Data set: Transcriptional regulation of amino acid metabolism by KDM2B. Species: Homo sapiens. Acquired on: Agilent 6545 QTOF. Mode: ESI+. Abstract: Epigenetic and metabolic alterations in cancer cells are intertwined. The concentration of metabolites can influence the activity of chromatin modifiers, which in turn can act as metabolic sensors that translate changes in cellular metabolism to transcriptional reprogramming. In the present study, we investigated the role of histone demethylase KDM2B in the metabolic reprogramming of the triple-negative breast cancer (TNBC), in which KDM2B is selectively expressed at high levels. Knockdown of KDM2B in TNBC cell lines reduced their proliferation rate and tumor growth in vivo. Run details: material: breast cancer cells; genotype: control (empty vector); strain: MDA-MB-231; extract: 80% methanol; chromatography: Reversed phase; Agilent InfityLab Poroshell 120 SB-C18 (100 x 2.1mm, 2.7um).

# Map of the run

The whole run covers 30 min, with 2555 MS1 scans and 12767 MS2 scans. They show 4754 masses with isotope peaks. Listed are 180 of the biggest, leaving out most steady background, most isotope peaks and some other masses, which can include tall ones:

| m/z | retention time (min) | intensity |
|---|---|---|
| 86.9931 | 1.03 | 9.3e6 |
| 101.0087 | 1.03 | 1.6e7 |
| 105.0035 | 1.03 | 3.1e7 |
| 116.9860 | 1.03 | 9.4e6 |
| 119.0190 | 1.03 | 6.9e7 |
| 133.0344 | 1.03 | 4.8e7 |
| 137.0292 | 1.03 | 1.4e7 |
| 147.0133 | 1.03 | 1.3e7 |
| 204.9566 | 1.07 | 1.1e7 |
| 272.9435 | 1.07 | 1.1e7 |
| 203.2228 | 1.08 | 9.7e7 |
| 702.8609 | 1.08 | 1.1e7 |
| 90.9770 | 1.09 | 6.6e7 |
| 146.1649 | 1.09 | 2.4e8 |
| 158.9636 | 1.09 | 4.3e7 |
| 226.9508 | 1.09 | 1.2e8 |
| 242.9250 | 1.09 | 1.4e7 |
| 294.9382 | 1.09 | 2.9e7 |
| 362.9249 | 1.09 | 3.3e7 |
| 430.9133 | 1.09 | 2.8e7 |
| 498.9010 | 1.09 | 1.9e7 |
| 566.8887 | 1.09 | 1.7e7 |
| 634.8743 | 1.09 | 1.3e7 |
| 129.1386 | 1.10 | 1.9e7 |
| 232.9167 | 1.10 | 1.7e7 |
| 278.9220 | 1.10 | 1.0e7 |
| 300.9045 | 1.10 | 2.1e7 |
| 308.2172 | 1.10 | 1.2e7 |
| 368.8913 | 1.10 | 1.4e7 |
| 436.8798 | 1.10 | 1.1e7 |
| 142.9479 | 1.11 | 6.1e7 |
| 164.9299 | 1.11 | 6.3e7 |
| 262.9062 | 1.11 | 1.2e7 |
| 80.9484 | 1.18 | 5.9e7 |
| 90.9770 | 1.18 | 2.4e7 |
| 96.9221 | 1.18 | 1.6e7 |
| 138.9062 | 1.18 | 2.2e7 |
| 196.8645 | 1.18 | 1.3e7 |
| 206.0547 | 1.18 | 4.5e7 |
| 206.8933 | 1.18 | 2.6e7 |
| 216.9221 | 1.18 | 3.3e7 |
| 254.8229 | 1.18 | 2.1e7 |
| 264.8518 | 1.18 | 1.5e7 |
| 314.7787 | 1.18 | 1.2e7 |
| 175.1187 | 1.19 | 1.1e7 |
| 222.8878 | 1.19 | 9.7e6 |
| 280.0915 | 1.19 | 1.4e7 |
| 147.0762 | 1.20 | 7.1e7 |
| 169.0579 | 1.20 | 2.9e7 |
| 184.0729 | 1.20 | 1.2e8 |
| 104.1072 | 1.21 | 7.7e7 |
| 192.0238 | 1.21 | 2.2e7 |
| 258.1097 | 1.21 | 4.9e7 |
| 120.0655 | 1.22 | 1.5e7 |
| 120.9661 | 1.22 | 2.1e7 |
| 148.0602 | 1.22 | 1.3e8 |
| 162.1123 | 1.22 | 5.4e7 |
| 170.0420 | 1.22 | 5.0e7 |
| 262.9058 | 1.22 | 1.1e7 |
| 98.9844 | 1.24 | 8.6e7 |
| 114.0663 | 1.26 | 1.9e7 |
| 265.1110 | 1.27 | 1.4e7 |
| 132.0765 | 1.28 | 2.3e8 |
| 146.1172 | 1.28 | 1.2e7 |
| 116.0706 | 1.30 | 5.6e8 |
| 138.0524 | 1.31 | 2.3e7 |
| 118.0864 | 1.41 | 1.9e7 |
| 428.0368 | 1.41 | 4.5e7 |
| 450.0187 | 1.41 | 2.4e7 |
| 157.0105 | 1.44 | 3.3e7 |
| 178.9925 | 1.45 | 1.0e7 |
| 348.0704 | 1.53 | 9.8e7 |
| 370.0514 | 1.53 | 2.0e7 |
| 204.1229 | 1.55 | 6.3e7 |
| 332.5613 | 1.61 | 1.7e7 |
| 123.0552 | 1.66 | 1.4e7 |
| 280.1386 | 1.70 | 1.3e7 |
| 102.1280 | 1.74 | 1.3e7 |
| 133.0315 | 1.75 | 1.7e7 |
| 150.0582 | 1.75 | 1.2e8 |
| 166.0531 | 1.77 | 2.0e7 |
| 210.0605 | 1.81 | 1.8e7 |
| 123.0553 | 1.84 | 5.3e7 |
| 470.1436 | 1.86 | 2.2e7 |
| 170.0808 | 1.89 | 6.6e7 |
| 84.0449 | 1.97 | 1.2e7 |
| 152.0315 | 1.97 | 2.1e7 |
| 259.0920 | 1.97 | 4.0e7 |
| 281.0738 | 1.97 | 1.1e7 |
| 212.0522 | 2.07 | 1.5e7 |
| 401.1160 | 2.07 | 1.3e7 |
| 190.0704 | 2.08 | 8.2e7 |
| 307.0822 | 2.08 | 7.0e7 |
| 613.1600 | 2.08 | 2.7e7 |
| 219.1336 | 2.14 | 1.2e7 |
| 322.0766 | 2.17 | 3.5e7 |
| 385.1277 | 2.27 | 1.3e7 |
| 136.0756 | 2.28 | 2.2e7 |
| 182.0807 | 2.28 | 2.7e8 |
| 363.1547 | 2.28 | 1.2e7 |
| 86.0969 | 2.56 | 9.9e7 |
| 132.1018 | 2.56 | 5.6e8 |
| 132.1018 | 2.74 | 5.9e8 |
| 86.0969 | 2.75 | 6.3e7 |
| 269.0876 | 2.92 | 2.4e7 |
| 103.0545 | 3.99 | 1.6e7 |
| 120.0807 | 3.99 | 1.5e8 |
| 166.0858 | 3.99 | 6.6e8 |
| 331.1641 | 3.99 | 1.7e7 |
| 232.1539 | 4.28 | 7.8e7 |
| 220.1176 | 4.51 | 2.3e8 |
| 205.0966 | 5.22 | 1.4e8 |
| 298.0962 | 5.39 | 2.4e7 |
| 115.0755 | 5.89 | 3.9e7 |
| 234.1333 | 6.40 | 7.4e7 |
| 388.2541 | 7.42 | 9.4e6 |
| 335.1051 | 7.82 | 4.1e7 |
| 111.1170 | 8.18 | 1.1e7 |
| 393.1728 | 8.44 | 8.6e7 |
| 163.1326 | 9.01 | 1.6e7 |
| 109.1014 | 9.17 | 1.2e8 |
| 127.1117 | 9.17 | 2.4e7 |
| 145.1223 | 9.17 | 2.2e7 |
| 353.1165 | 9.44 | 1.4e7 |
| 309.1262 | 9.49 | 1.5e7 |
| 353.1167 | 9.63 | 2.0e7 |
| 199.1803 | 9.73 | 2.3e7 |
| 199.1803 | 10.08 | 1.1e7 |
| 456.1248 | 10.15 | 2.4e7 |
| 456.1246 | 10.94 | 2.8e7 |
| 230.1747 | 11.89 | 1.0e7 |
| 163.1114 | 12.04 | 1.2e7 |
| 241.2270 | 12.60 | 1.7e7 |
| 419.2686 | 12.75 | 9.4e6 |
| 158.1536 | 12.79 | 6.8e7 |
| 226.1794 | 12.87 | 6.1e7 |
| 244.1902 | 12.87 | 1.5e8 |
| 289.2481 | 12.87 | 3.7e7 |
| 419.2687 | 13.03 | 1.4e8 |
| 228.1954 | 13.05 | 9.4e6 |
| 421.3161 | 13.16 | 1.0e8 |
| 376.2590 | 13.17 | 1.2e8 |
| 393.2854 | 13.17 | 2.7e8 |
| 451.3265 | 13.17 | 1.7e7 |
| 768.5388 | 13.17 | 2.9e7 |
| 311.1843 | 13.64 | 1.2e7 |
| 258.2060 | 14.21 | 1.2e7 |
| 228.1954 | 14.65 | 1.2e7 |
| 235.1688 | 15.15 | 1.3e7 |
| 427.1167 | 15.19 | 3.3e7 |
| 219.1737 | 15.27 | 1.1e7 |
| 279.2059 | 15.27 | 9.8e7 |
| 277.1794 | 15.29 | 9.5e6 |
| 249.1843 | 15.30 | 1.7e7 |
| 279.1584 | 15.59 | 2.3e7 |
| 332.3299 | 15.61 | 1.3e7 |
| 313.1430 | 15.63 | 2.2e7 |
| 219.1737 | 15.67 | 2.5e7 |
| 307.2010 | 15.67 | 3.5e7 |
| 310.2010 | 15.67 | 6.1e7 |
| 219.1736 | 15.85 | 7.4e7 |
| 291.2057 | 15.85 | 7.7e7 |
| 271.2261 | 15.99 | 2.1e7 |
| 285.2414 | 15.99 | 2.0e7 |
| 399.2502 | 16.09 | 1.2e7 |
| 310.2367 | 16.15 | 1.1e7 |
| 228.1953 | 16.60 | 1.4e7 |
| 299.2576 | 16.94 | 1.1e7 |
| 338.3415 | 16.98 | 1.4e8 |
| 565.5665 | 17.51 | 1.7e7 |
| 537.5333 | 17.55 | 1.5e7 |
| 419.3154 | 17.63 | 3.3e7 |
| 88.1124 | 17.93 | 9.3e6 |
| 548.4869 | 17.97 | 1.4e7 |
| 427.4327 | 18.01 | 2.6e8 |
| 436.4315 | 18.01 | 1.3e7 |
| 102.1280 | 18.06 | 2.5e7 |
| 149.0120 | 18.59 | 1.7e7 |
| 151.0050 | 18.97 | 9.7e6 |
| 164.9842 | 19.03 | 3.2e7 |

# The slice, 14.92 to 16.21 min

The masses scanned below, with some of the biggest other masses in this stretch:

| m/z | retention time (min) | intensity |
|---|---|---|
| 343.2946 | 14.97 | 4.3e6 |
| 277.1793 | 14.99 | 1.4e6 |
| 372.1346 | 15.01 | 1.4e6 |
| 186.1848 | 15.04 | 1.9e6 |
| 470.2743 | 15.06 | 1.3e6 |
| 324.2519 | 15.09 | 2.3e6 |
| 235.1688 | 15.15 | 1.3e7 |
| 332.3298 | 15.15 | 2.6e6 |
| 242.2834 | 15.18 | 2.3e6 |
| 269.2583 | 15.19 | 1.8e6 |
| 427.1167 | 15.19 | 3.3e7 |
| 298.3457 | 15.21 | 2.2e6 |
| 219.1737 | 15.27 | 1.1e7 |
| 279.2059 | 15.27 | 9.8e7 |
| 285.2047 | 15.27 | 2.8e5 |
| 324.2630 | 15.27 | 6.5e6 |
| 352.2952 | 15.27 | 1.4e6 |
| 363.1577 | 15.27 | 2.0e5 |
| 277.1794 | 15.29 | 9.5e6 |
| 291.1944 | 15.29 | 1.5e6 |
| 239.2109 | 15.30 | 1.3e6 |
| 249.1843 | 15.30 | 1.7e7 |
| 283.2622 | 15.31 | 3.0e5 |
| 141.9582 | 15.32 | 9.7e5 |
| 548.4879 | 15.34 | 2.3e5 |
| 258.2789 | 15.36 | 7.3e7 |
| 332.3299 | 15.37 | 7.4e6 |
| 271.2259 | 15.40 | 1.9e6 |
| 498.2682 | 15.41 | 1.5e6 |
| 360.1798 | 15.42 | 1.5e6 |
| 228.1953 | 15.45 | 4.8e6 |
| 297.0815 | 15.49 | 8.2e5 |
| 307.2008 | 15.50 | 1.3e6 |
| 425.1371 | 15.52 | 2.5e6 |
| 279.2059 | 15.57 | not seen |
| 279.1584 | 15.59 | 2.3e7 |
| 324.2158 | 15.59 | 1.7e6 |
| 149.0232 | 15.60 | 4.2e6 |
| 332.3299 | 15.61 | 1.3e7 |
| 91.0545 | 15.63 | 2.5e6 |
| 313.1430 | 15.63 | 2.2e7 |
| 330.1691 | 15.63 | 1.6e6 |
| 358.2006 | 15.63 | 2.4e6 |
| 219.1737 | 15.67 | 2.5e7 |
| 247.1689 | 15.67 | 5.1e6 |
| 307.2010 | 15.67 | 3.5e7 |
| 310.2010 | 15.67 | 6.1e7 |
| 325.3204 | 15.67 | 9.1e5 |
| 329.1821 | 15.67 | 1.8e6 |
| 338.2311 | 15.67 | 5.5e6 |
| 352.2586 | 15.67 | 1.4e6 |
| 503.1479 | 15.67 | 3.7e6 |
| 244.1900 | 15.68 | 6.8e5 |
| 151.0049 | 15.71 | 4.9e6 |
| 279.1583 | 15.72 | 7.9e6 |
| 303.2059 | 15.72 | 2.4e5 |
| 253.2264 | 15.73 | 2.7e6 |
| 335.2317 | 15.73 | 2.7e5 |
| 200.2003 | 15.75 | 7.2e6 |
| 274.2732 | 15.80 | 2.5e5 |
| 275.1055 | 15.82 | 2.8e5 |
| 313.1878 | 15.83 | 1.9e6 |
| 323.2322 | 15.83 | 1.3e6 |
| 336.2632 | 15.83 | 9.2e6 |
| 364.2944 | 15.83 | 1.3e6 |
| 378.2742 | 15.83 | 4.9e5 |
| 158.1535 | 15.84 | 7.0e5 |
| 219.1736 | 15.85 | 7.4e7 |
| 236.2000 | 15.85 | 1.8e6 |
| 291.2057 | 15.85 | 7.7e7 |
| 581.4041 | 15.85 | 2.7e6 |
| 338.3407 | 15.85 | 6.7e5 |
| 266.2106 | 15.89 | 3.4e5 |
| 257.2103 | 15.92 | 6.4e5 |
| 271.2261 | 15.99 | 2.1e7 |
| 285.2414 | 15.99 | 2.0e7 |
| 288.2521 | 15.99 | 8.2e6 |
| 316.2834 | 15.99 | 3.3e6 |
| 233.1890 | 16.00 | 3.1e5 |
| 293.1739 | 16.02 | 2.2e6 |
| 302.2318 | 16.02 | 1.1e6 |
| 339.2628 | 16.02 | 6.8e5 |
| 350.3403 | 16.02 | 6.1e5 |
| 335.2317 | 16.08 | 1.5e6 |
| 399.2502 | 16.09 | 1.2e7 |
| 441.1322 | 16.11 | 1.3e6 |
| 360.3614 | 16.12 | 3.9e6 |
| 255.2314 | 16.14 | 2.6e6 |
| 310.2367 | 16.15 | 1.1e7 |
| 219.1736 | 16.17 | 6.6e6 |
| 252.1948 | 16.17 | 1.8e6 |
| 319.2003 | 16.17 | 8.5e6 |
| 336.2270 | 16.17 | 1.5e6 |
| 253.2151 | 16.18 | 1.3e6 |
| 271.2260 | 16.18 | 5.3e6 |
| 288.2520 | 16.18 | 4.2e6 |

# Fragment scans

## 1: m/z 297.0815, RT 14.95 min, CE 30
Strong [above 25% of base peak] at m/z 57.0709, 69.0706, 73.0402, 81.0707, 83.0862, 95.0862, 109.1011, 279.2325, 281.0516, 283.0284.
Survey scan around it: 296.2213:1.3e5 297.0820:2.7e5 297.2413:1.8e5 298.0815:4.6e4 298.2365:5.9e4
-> By mass alone: 95.0862 C7H11+, 83.0862 C6H11+, 73.0402 C2H5N2O+, 69.0706 C5H9+. No confident formula. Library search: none.

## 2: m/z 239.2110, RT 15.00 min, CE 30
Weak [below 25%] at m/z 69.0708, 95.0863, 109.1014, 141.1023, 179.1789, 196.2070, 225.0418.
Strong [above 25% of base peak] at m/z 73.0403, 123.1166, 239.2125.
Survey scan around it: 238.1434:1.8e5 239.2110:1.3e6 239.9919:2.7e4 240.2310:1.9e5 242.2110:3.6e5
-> Losses from the precursor: HNCO to 196.2070. By mass alone: 141.1023 C7H13N2O+, 109.1014 C8H13+, 95.0863 C7H11+, 73.0403 C2H5N2O+. No confident formula. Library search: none.

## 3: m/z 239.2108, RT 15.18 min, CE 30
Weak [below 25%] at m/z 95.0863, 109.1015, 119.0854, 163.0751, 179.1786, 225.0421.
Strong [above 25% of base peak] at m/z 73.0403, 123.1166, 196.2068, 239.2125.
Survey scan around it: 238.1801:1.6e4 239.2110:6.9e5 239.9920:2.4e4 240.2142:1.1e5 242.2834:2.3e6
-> Losses from the precursor: HNCO to 196.2068. By mass alone: 109.1015 C8H13+, 95.0863 C7H11+, 73.0403 C2H5N2O+. No confident formula. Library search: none.

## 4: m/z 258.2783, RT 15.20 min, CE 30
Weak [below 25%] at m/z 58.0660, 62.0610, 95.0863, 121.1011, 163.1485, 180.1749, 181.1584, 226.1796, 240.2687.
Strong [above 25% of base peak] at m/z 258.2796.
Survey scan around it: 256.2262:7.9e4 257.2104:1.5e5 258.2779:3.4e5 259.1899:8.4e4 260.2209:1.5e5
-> Ion formula C16H36NO+; adduct and structure open.
Peaks: 258.2796: precursor; 240.2687: C16H34N+ loss of H2O; 95.0863: C7H11+; 62.0610: C2H8NO+ loss of C14H28; 58.0660: C3H8N+

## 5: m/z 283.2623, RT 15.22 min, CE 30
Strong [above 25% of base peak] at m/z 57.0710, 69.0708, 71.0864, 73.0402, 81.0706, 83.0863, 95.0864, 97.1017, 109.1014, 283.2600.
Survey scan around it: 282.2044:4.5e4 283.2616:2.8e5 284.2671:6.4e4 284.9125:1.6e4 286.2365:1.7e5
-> Formula candidates: C18H35O2+, score 0.92. If C18H35O2+: fragment formulas: 109.1014 C8H13+, 97.1017 C7H13+, 95.0864 C7H11+, 83.0863 C6H11+, 81.0706 C6H9+, 71.0864 C5H11+, 69.0708 C5H9+, 57.0710 C4H9+. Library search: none.

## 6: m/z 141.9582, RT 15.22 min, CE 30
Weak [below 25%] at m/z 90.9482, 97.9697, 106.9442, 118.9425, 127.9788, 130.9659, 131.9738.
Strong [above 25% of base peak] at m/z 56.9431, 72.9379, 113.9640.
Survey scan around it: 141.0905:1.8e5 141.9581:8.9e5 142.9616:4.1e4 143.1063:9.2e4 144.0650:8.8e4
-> Likely inorganic or metal-containing ion.

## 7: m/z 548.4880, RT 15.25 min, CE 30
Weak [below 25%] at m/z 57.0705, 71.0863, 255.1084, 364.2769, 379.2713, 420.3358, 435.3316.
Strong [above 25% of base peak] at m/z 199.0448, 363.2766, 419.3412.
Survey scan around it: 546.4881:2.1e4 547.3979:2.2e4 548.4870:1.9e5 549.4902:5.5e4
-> By mass alone: 71.0863 C5H11+, 57.0705 C4H9+. No confident formula. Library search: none.

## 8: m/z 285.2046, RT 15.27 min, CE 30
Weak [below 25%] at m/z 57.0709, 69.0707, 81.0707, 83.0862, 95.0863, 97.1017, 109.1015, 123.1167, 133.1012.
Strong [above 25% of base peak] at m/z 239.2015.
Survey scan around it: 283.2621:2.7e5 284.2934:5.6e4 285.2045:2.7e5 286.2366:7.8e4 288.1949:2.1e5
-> C16H29O4+; most likely C16H28O4 as [M+H]+. No structure assigned.
Peaks: 239.2015: C15H27O2+ loss of CH2O2; 133.1012: C10H13+; 123.1167: C9H15+ loss of C7H14O4; 109.1015: C8H13+ loss of C8H16O4; 97.1017: C7H13+ loss of C9H16O4; 95.0863: C7H11+ loss of C9H18O4; 83.0862: C6H11+; 81.0707: C6H9+; 69.0707: C5H9+; 57.0709: C4H9+

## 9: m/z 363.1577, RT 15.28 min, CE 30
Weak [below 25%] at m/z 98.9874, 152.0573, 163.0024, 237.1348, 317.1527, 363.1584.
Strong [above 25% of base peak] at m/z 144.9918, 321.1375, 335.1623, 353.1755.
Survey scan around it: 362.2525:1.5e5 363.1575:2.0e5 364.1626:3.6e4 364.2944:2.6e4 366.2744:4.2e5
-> No confident formula. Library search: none.

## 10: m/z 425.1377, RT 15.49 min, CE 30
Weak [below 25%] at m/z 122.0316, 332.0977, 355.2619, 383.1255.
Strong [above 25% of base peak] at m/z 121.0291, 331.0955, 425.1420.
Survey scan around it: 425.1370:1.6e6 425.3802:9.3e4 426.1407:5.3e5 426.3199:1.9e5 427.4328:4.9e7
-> No confident formula. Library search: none.

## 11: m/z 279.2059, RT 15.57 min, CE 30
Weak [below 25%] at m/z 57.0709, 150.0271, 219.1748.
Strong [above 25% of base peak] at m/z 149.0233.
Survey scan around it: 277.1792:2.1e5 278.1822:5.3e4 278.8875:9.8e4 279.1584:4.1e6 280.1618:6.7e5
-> C16H27N2O2+; most likely C16H26N2O2 as [M+H]+. No structure assigned. Some main peaks are unassigned, so the spectrum may be mixed.

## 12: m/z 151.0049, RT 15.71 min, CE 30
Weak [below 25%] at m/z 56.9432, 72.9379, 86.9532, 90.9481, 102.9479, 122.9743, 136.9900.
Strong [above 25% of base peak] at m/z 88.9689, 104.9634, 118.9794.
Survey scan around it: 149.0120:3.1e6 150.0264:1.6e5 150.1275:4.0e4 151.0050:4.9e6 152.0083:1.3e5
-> Likely inorganic or metal-containing ion.

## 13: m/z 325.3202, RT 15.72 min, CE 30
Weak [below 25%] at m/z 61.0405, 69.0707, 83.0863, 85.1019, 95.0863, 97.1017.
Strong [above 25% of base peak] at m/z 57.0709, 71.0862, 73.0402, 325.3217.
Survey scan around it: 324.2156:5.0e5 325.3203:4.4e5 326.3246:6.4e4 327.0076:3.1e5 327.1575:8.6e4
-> Tentative composition C20H41N2O+. Another ion of the same compound would help confirm this.
Peaks: 325.3217: precursor; 97.1017: C7H13+; 95.0863: C7H11+; 85.1019: C6H13+; 83.0863: C6H11+; 73.0402: C2H5N2O+; 71.0862: C5H11+; 69.0707: C5H9+; 57.0709: C4H9+

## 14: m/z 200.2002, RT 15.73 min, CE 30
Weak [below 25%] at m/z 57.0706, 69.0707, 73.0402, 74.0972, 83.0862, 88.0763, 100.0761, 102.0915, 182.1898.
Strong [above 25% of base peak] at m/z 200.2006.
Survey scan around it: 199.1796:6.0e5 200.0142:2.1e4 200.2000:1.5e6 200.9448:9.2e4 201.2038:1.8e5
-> C12H26NO+; most likely C12H25NO as [M+H]+. No structure assigned.
Peaks: 200.2006: precursor; 102.0915: C5H12NO+ loss of C7H14; 100.0761: C5H10NO+ loss of C7H16; 88.0763: C4H10NO+ loss of C8H16; 83.0862: C6H11+ loss of C6H15NO; 74.0972: C4H12N+ loss of C8H14O; 69.0707: C5H9+ loss of C7H17NO; 57.0706: C4H9+ loss of C8H17NO
Structure candidates for C12H25NO [M+H]+, most likely first: 0.27 Dodecanamide, CCCCCCCCCCCC(N)=O; 0.73 other

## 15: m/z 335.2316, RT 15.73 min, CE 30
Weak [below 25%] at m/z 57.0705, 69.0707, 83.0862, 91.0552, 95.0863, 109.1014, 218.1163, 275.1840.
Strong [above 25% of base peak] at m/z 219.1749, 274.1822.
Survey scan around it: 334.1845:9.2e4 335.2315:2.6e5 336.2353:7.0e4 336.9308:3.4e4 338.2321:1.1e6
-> By mass alone: 109.1014 C8H13+, 95.0863 C7H11+, 83.0862 C6H11+, 57.0705 C4H9+. No confident formula. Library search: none.

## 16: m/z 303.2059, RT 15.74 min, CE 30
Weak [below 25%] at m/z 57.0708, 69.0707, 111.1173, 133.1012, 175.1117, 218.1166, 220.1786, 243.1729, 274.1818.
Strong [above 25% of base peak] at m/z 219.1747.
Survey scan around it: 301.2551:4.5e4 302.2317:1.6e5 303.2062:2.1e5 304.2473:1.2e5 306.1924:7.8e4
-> Tentative composition C18H27N2O2+. This spectrum alone may not be enough to confirm it.
Peaks: 274.1818: C17H24NO2+ loss of CH3N; 219.1747: C15H23O+ loss of C3H4N2O; 175.1117: C12H15O+ loss of C6H12N2O; 133.1012: C10H13+ loss of C8H14N2O2; 111.1173: C8H15+ loss of C10H12N2O2; 69.0707: C5H9+; 57.0708: C4H9+

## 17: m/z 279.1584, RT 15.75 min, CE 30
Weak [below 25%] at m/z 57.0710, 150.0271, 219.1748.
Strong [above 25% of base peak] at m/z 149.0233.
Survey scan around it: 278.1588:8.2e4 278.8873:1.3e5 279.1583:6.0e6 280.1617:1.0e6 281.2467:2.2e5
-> [M+H]+ of C16H22O4; a weak lead is Dibutyl phthalate, CCCCOC(=O)c1ccccc1C(=O)OCCCC or something close to it. Class: Benzene and substituted derivatives.
Peaks: 149.0233: C8H5O3+ loss of C8H18O; 57.0710: C4H9+

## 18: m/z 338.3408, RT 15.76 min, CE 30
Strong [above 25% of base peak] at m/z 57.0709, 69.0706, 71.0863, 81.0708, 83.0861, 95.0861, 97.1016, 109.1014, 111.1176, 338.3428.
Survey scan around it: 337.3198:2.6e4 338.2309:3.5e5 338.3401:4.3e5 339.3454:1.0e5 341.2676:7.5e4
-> C22H44NO+; most likely C22H43NO as [M+H]+. No structure assigned. Class: Fatty Acyls.
Peaks: 338.3428: precursor; 111.1176: C8H15+; 109.1014: C8H13+; 97.1016: C7H13+; 95.0861: C7H11+; 83.0861: C6H11+; 81.0708: C6H9+; 71.0863: C5H11+; 69.0706: C5H9+; 57.0709: C4H9+

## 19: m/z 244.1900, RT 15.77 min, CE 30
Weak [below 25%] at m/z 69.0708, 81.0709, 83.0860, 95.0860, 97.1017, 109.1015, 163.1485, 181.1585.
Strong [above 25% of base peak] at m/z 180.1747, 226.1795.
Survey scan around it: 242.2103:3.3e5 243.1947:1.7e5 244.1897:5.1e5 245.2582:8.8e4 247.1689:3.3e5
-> C13H26NO3+; most likely C13H25NO3 as [M+H]+. No structure assigned. Class: Fatty Acyls.
Peaks: 181.1585: C12H21O+ loss of CH5NO2; 180.1747: C12H22N+ loss of CH2O2 + H2O; 163.1485: C12H19+; 109.1015: C8H13+ loss of C5H13NO3; 97.1017: C7H13+ loss of C6H13NO3; 95.0860: C7H11+ loss of C6H15NO3; 83.0860: C6H11+ loss of C7H15NO3; 81.0709: C6H9+ loss of C7H17NO3; 69.0708: C5H9+ loss of C8H17NO3
Structure candidates for C13H25NO3 [M+H]+, most likely first: 0.21 13-amino-13-oxotridecanoic acid, NC(=O)CCCCCCCCCCCC(=O)O (in silico); 0.79 other

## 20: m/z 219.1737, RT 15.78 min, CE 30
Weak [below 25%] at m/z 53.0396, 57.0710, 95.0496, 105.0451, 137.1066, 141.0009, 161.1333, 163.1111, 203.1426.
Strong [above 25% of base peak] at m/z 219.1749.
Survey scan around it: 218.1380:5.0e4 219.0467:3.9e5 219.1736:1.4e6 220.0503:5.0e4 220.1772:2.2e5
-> Tentative composition C15H23O+.

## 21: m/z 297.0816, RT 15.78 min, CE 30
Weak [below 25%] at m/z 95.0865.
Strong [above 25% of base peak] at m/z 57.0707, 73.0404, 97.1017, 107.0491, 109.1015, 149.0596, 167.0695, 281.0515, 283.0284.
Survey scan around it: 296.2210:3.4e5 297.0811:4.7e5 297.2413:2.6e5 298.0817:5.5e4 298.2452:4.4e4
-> By mass alone: 97.1017 C7H13+, 73.0404 C2H5N2O+. No confident formula. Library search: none.

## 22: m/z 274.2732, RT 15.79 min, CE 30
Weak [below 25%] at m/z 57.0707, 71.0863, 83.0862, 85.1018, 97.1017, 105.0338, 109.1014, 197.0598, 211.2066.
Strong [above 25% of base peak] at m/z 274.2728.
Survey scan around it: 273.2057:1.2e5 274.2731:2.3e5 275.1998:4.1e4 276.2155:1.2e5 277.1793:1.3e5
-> By mass alone: 85.1018 C6H13+, 71.0863 C5H11+. No confident formula. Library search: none.

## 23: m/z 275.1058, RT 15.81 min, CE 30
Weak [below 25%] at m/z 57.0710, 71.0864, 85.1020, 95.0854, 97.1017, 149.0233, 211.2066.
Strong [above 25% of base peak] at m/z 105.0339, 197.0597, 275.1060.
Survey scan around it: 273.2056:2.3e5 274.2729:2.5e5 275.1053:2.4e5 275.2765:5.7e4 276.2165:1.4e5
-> C19H15O2+; most likely C19H14O2 as [M+H]+. No structure assigned.
Peaks: 275.1060: precursor; 197.0597: C13H9O2+ loss of C6H6; 105.0339: C7H5O+ loss of C12H10O
Structure candidates for C19H14O2 [M+H]+, most likely first: 0.19 4-Phenoxybenzophenone, O=C(c1ccccc1)c1ccc(Oc2ccccc2)cc1; 0.11 [4-(4-hydroxyphenyl)phenyl]-phenylmethanone, O=C(c1ccccc1)c1ccc(-c2ccc(O)cc2)cc1; 0.70 other

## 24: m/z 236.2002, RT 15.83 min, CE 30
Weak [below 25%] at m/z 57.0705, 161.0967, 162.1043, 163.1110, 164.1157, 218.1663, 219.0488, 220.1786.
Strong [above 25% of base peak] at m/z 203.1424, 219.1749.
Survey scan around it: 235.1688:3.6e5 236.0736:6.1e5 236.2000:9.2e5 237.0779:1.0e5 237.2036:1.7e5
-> Ion formula C15H26NO+; adduct and structure open.
Peaks: 219.1749: C15H23O+ loss of NH3
Structure candidates, most likely first: 0.24 2-(aminomethyl)-3,5-ditert-butyl-phenol, CC(C)(C)c1cc(O)c(CN)c(C(C)(C)C)c1 as [M+H]+; 0.21 3,5-Di-tert-butylbenzaldehyde, CC(C)(C)c1cc(C=O)cc(C(C)(C)C)c1 as [M+NH4]+; 0.10 4-(aminomethyl)-2,6-ditert-butylphenol, CC(C)(C)c1cc(CN)cc(C(C)(C)C)c1O as [M+H]+; 0.45 other

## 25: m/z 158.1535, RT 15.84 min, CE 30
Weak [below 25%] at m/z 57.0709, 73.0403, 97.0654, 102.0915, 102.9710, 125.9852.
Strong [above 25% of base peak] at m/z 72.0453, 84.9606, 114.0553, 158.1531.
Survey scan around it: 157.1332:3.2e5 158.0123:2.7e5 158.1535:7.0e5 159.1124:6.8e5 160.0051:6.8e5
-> C9H20NO+; most likely C9H19NO as [M+H]+. No structure assigned.

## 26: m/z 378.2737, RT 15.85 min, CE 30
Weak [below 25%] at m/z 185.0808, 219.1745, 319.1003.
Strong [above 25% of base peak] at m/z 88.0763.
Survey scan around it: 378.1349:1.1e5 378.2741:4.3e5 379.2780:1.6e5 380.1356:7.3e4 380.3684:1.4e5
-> Ion C21H36N3O3+; neutral C21H35N3O3, RDBE 6; structure open.
Peaks: 219.1745: C15H23O+ loss of C6H13N3O2; 88.0763: C4H10NO+

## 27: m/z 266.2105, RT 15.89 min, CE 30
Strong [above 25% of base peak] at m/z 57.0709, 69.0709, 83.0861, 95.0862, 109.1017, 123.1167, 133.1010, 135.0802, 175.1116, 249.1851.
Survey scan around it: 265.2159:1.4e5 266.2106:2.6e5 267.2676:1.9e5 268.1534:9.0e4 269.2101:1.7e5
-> C16H28NO2+; most likely C16H24O2 as [M+NH4]+. No structure assigned.
Peaks: 249.1851: C16H25O2+ loss of NH3; 135.0802: C9H11O+ loss of C7H17NO; 133.1010: C10H13+ loss of C6H15NO2; 123.1167: C9H15+ loss of C7H13NO2; 109.1017: C8H13+ loss of C8H15NO2; 95.0862: C7H11+ loss of C9H17NO2; 83.0861: C6H11+ loss of C10H17NO2; 69.0709: C5H9+ loss of C11H19NO2; 57.0709: C4H9+

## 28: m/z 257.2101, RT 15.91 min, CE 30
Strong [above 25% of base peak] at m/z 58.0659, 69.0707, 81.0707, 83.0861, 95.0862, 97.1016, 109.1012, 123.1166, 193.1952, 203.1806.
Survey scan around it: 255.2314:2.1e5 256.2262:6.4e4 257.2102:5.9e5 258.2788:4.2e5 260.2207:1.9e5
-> C15H29O3+; most likely C15H28O3 as [M+H]+. No structure assigned.
Peaks: 203.1806: C15H23+ loss of 3 H2O; 193.1952: C14H25+ loss of CH2O2 + H2O; 123.1166: C9H15+ loss of C6H14O3; 109.1012: C8H13+ loss of C7H16O3; 97.1016: C7H13+ loss of C8H16O3; 95.0862: C7H11+ loss of C8H18O3; 83.0861: C6H11+ loss of C9H18O3; 81.0707: C6H9+ loss of C9H20O3; 69.0707: C5H9+ loss of C10H20O3

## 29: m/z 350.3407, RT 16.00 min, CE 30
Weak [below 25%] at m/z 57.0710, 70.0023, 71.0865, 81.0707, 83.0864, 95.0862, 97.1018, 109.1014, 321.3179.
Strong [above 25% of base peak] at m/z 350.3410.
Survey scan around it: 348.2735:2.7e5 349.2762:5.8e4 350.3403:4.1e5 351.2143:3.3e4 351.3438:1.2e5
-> Ion formula C23H44NO+; adduct and structure open.
Peaks: 350.3410: precursor; 109.1014: C8H13+; 97.1018: C7H13+; 95.0862: C7H11+; 83.0864: C6H11+; 81.0707: C6H9+; 71.0865: C5H11+; 57.0710: C4H9+

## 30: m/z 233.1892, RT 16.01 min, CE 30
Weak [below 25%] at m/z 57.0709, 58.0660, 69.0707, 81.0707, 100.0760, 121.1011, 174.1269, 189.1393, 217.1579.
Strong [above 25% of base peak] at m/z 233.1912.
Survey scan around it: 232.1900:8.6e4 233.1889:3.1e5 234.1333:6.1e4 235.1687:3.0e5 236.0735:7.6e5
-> Ion formula C16H25O+; adduct and structure open.
Peaks: 233.1912: precursor; 121.1011: C9H13+ loss of C7H12O; 81.0707: C6H9+ loss of C10H16O; 69.0707: C5H9+ loss of C11H16O; 57.0709: C4H9+ loss of C12H16O
Structure candidates for C16H24O [M+H]+, most likely first: 0.36 1-(2,6,6-Trimethyl-2-cyclohexen-1-yl)-1,6-heptadien-3-one, C=CCCC(=O)C=CC1C(C)=CCCC1(C)C; 0.08 7-(2,6,6-trimethylcyclohex-2-en-1-yl)hepta-1,6-dien-3-one, C=CC(=O)CCC=CC1C(C)=CCCC1(C)C; 0.04 4-[(3R)-3,7-dimethylocta-1,6-dien-3-yl]cyclohex-3-en-1-one, C=CC(C)(CCC=C(C)C)C1=CCC(=O)CC1; 0.52 other

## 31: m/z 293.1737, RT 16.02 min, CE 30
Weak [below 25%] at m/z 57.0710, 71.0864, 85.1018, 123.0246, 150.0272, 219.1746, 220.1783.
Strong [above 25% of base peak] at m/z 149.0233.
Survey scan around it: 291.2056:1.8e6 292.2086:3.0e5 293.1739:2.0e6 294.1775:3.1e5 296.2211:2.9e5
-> C17H25O4+; most likely C17H24O4 as [M+H]+. No structure assigned. Class: Benzene and substituted derivatives.
Peaks: 149.0233: C8H5O3+ loss of C9H20O; 85.1018: C6H13+; 71.0864: C5H11+; 57.0710: C4H9+
Structure candidates for C17H24O4 [M+H]+, most likely first: 0.18 monoisononyl phthalate, CC(C)CCCCCCOC(=O)c1ccccc1C(=O)O; 0.17 2-nonoxycarbonylbenzoic acid, CCCCCCCCCOC(=O)c1ccccc1C(=O)O; 0.65 other

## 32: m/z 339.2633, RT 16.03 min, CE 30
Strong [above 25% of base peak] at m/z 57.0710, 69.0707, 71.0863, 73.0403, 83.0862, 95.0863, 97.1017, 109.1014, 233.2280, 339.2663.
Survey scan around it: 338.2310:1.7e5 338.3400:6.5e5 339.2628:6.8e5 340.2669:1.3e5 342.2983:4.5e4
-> Tentative composition C19H35N2O3+.
Peaks: 339.2663: precursor; 233.2280: C17H29+ loss of C2H6N2O3; 109.1014: C8H13+; 97.1017: C7H13+; 95.0863: C7H11+; 83.0862: C6H11+; 73.0403: C2H5N2O+; 71.0863: C5H11+; 69.0707: C5H9+; 57.0710: C4H9+

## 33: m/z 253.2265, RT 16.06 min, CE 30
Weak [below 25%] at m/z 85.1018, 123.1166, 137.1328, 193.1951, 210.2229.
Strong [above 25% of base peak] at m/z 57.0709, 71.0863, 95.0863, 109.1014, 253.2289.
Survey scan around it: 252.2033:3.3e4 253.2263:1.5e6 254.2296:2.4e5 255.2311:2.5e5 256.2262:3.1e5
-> Tentative composition C15H29N2O+. Another ion of the same compound would help confirm this.
Peaks: 253.2289: precursor; 210.2229: C14H28N+ loss of HNCO; 193.1951: C14H25+ loss of CH4N2O; 137.1328: C10H17+ loss of C5H12N2O; 123.1166: C9H15+ loss of C6H14N2O; 109.1014: C8H13+ loss of C7H16N2O; 95.0863: C7H11+ loss of C8H18N2O; 85.1018: C6H13+ loss of C9H16N2O; 71.0863: C5H11+ loss of C10H18N2O; 57.0709: C4H9+ loss of C11H20N2O

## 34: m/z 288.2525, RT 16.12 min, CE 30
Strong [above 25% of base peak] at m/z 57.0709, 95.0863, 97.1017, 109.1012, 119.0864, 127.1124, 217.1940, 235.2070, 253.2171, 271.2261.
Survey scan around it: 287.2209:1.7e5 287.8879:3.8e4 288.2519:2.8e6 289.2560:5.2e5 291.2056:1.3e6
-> C16H34NO3+; most likely C16H30O3 as [M+NH4]+. No structure assigned.
Peaks: 253.2171: C16H29O2+ loss of H2O + NH3; 235.2070: C16H27O+ loss of 2 H2O + NH3; 127.1124: C8H15O+ loss of C8H19NO2; 119.0864: C9H11+; 109.1012: C8H13+; 97.1017: C7H13+ loss of C9H21NO3; 95.0863: C7H11+; 57.0709: C4H9+

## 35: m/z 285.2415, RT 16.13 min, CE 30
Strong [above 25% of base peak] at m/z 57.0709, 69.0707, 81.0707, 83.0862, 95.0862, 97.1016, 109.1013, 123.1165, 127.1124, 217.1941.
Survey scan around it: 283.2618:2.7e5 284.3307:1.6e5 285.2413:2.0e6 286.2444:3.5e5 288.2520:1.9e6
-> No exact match. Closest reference: FA 18:1;O2 ([M+H-H2O]+ 297.2424), shifted by -12.0000 (-C). Ion formula C17H33O3+. The link is tentative.
Peaks: 127.1124: C8H15O+ loss of C9H18O2; 123.1165: C9H15+ loss of C8H18O3; 109.1013: C8H13+ loss of C9H20O3; 97.1016: C7H13+ loss of C10H20O3; 95.0862: C7H11+ loss of C10H22O3; 83.0862: C6H11+; 81.0707: C6H9+; 69.0707: C5H9+; 57.0709: C4H9+

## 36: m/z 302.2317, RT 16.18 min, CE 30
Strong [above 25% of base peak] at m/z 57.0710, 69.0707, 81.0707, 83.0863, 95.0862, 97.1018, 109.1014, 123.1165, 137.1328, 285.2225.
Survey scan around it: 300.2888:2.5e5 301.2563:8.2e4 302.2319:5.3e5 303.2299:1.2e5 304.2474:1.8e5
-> C16H32NO4+; most likely C16H28O4 as [M+NH4]+. No structure assigned.
Peaks: 137.1328: C10H17+ loss of C6H15NO4; 123.1165: C9H15+ loss of C7H17NO4; 109.1014: C8H13+ loss of C8H19NO4; 97.1018: C7H13+; 95.0862: C7H11+; 83.0863: C6H11+; 81.0707: C6H9+; 69.0707: C5H9+; 57.0710: C4H9+

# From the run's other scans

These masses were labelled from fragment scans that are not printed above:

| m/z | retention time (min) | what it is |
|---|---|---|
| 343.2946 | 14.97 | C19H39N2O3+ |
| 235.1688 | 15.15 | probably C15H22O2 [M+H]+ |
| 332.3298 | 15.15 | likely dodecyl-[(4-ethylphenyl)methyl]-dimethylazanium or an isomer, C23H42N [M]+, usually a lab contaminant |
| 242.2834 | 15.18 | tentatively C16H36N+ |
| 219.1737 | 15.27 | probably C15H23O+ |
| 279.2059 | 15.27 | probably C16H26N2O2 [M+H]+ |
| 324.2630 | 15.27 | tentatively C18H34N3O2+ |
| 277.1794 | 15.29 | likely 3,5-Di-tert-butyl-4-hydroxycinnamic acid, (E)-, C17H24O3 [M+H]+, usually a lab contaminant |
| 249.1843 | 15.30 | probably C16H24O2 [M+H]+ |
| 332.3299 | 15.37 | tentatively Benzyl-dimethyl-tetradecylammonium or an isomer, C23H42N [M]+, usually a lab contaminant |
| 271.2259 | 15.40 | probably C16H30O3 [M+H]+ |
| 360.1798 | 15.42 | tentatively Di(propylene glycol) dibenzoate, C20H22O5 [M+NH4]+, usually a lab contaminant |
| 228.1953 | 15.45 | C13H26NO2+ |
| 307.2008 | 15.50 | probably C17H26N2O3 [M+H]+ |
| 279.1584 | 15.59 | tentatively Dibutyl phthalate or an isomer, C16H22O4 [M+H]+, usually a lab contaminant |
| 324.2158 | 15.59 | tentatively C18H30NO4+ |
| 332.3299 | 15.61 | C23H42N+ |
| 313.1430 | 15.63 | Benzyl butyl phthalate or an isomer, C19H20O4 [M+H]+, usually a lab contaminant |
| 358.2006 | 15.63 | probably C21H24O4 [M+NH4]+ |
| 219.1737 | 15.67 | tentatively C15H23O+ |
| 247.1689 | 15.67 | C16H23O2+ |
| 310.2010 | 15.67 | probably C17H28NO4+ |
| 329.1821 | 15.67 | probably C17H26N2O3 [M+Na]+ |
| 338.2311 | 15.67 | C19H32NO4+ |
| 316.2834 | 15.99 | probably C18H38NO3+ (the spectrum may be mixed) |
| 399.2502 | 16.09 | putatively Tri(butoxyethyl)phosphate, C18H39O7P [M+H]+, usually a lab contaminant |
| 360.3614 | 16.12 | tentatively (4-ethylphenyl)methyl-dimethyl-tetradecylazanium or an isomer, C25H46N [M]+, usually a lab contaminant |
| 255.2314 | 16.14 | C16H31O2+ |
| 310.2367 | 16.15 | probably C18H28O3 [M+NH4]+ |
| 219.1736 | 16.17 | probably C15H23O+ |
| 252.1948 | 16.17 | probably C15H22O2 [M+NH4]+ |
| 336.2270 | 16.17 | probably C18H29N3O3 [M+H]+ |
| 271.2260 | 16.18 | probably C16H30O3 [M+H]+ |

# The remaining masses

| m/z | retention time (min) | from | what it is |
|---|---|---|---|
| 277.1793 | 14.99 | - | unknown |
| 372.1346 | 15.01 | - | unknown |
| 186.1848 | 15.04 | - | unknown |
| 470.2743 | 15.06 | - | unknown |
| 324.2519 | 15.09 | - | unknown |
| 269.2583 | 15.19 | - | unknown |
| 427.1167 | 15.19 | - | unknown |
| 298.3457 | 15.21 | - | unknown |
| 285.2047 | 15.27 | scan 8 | probably C16H28O4 [M+H]+ |
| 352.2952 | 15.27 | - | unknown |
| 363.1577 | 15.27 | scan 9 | unknown |
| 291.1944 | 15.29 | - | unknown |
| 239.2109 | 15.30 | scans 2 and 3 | unknown |
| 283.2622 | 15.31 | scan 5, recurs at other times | unknown (perhaps background, or a peak's tail) |
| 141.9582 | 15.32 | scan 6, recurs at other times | probably an inorganic or metal-containing ion (perhaps background, or a peak's tail) |
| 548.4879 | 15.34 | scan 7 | unknown |
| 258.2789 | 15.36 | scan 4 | C16H36NO+ |
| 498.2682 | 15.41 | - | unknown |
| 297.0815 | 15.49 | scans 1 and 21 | unknown |
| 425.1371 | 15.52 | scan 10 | unknown |
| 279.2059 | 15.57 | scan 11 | probably C16H26N2O2 [M+H]+ (the spectrum may be mixed) (not in the survey scan, so doubtful) |
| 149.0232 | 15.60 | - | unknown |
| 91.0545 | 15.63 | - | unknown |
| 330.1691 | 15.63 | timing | probably [M+NH4]+ of the molecule that gives 313.1430 (Benzyl butyl phthalate or an isomer), usually a lab contaminant |
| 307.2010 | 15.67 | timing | probably [M+H]+ of the molecule that gives 329.1821 (C17H26N2O3) |
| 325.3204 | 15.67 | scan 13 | tentatively C20H41N2O+ |
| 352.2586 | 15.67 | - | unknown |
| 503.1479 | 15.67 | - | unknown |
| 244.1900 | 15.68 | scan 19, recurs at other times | probably C13H25NO3 [M+H]+ (perhaps background, or a peak's tail) |
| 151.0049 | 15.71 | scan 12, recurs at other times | probably an inorganic or metal-containing ion (perhaps background, or a peak's tail) |
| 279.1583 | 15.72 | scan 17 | tentatively Dibutyl phthalate or an isomer, C16H22O4 [M+H]+, usually a lab contaminant |
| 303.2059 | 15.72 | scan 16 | tentatively C18H27N2O2+ |
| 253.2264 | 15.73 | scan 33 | tentatively C15H29N2O+ |
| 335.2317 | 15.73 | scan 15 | unknown |
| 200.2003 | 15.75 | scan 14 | probably C12H25NO [M+H]+ |
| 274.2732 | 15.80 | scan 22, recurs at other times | unknown (perhaps background, or a peak's tail) |
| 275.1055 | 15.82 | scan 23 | probably C19H14O2 [M+H]+ |
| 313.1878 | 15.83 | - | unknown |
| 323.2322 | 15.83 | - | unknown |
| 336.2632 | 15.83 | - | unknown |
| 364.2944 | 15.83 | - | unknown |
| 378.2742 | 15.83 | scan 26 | C21H36N3O3+ |
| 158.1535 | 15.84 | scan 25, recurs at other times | probably C9H19NO [M+H]+ (perhaps background, or a peak's tail) |
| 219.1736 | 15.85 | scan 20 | tentatively C15H23O+ |
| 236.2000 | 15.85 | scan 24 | C15H26NO+ |
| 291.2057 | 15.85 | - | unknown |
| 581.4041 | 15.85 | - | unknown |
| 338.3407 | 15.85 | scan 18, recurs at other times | probably C22H43NO [M+H]+ (perhaps background, or a peak's tail) |
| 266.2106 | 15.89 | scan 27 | probably C16H24O2 [M+NH4]+ |
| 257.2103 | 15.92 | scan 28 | probably C15H28O3 [M+H]+ |
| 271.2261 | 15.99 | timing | probably [M+H]+ of the molecule that gives 288.2521 (C16H30O3) |
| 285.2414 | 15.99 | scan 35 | C17H33O3+ |
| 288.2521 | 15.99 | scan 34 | probably C16H30O3 [M+NH4]+ |
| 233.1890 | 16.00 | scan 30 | C16H25O+ |
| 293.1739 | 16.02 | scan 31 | probably C17H24O4 [M+H]+ |
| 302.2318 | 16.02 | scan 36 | probably C16H28O4 [M+NH4]+ |
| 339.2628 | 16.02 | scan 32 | tentatively C19H35N2O3+ |
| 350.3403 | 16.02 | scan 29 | C23H44NO+ |
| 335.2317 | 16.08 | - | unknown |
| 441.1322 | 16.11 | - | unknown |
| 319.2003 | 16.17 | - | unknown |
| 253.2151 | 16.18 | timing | probably [M+H-H2O]+ of the molecule that gives 271.2260 (C16H30O3) |
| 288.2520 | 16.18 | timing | probably [M+NH4]+ of the molecule that gives 271.2260 (C16H30O3) |

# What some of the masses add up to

- At 15.63 min, 2 masses probably come from one molecule, Benzyl butyl phthalate or an isomer (C19H20O4), usually a lab contaminant: 313.1430 [M+H]+ and 330.1691 [M+NH4]+.
- At 15.67 min, 2 masses probably come from one molecule, C17H26N2O3: 329.1821 [M+Na]+ and 307.2010 [M+H]+.
- At 15.99 min, 2 masses probably come from one molecule, C16H30O3: 288.2521 [M+NH4]+ and 271.2261 [M+H]+.
- At 16.18 min, 3 masses probably come from one molecule, C16H30O3: 271.2260 [M+H]+, 288.2520 [M+NH4]+ and 253.2151 [M+H-H2O]+.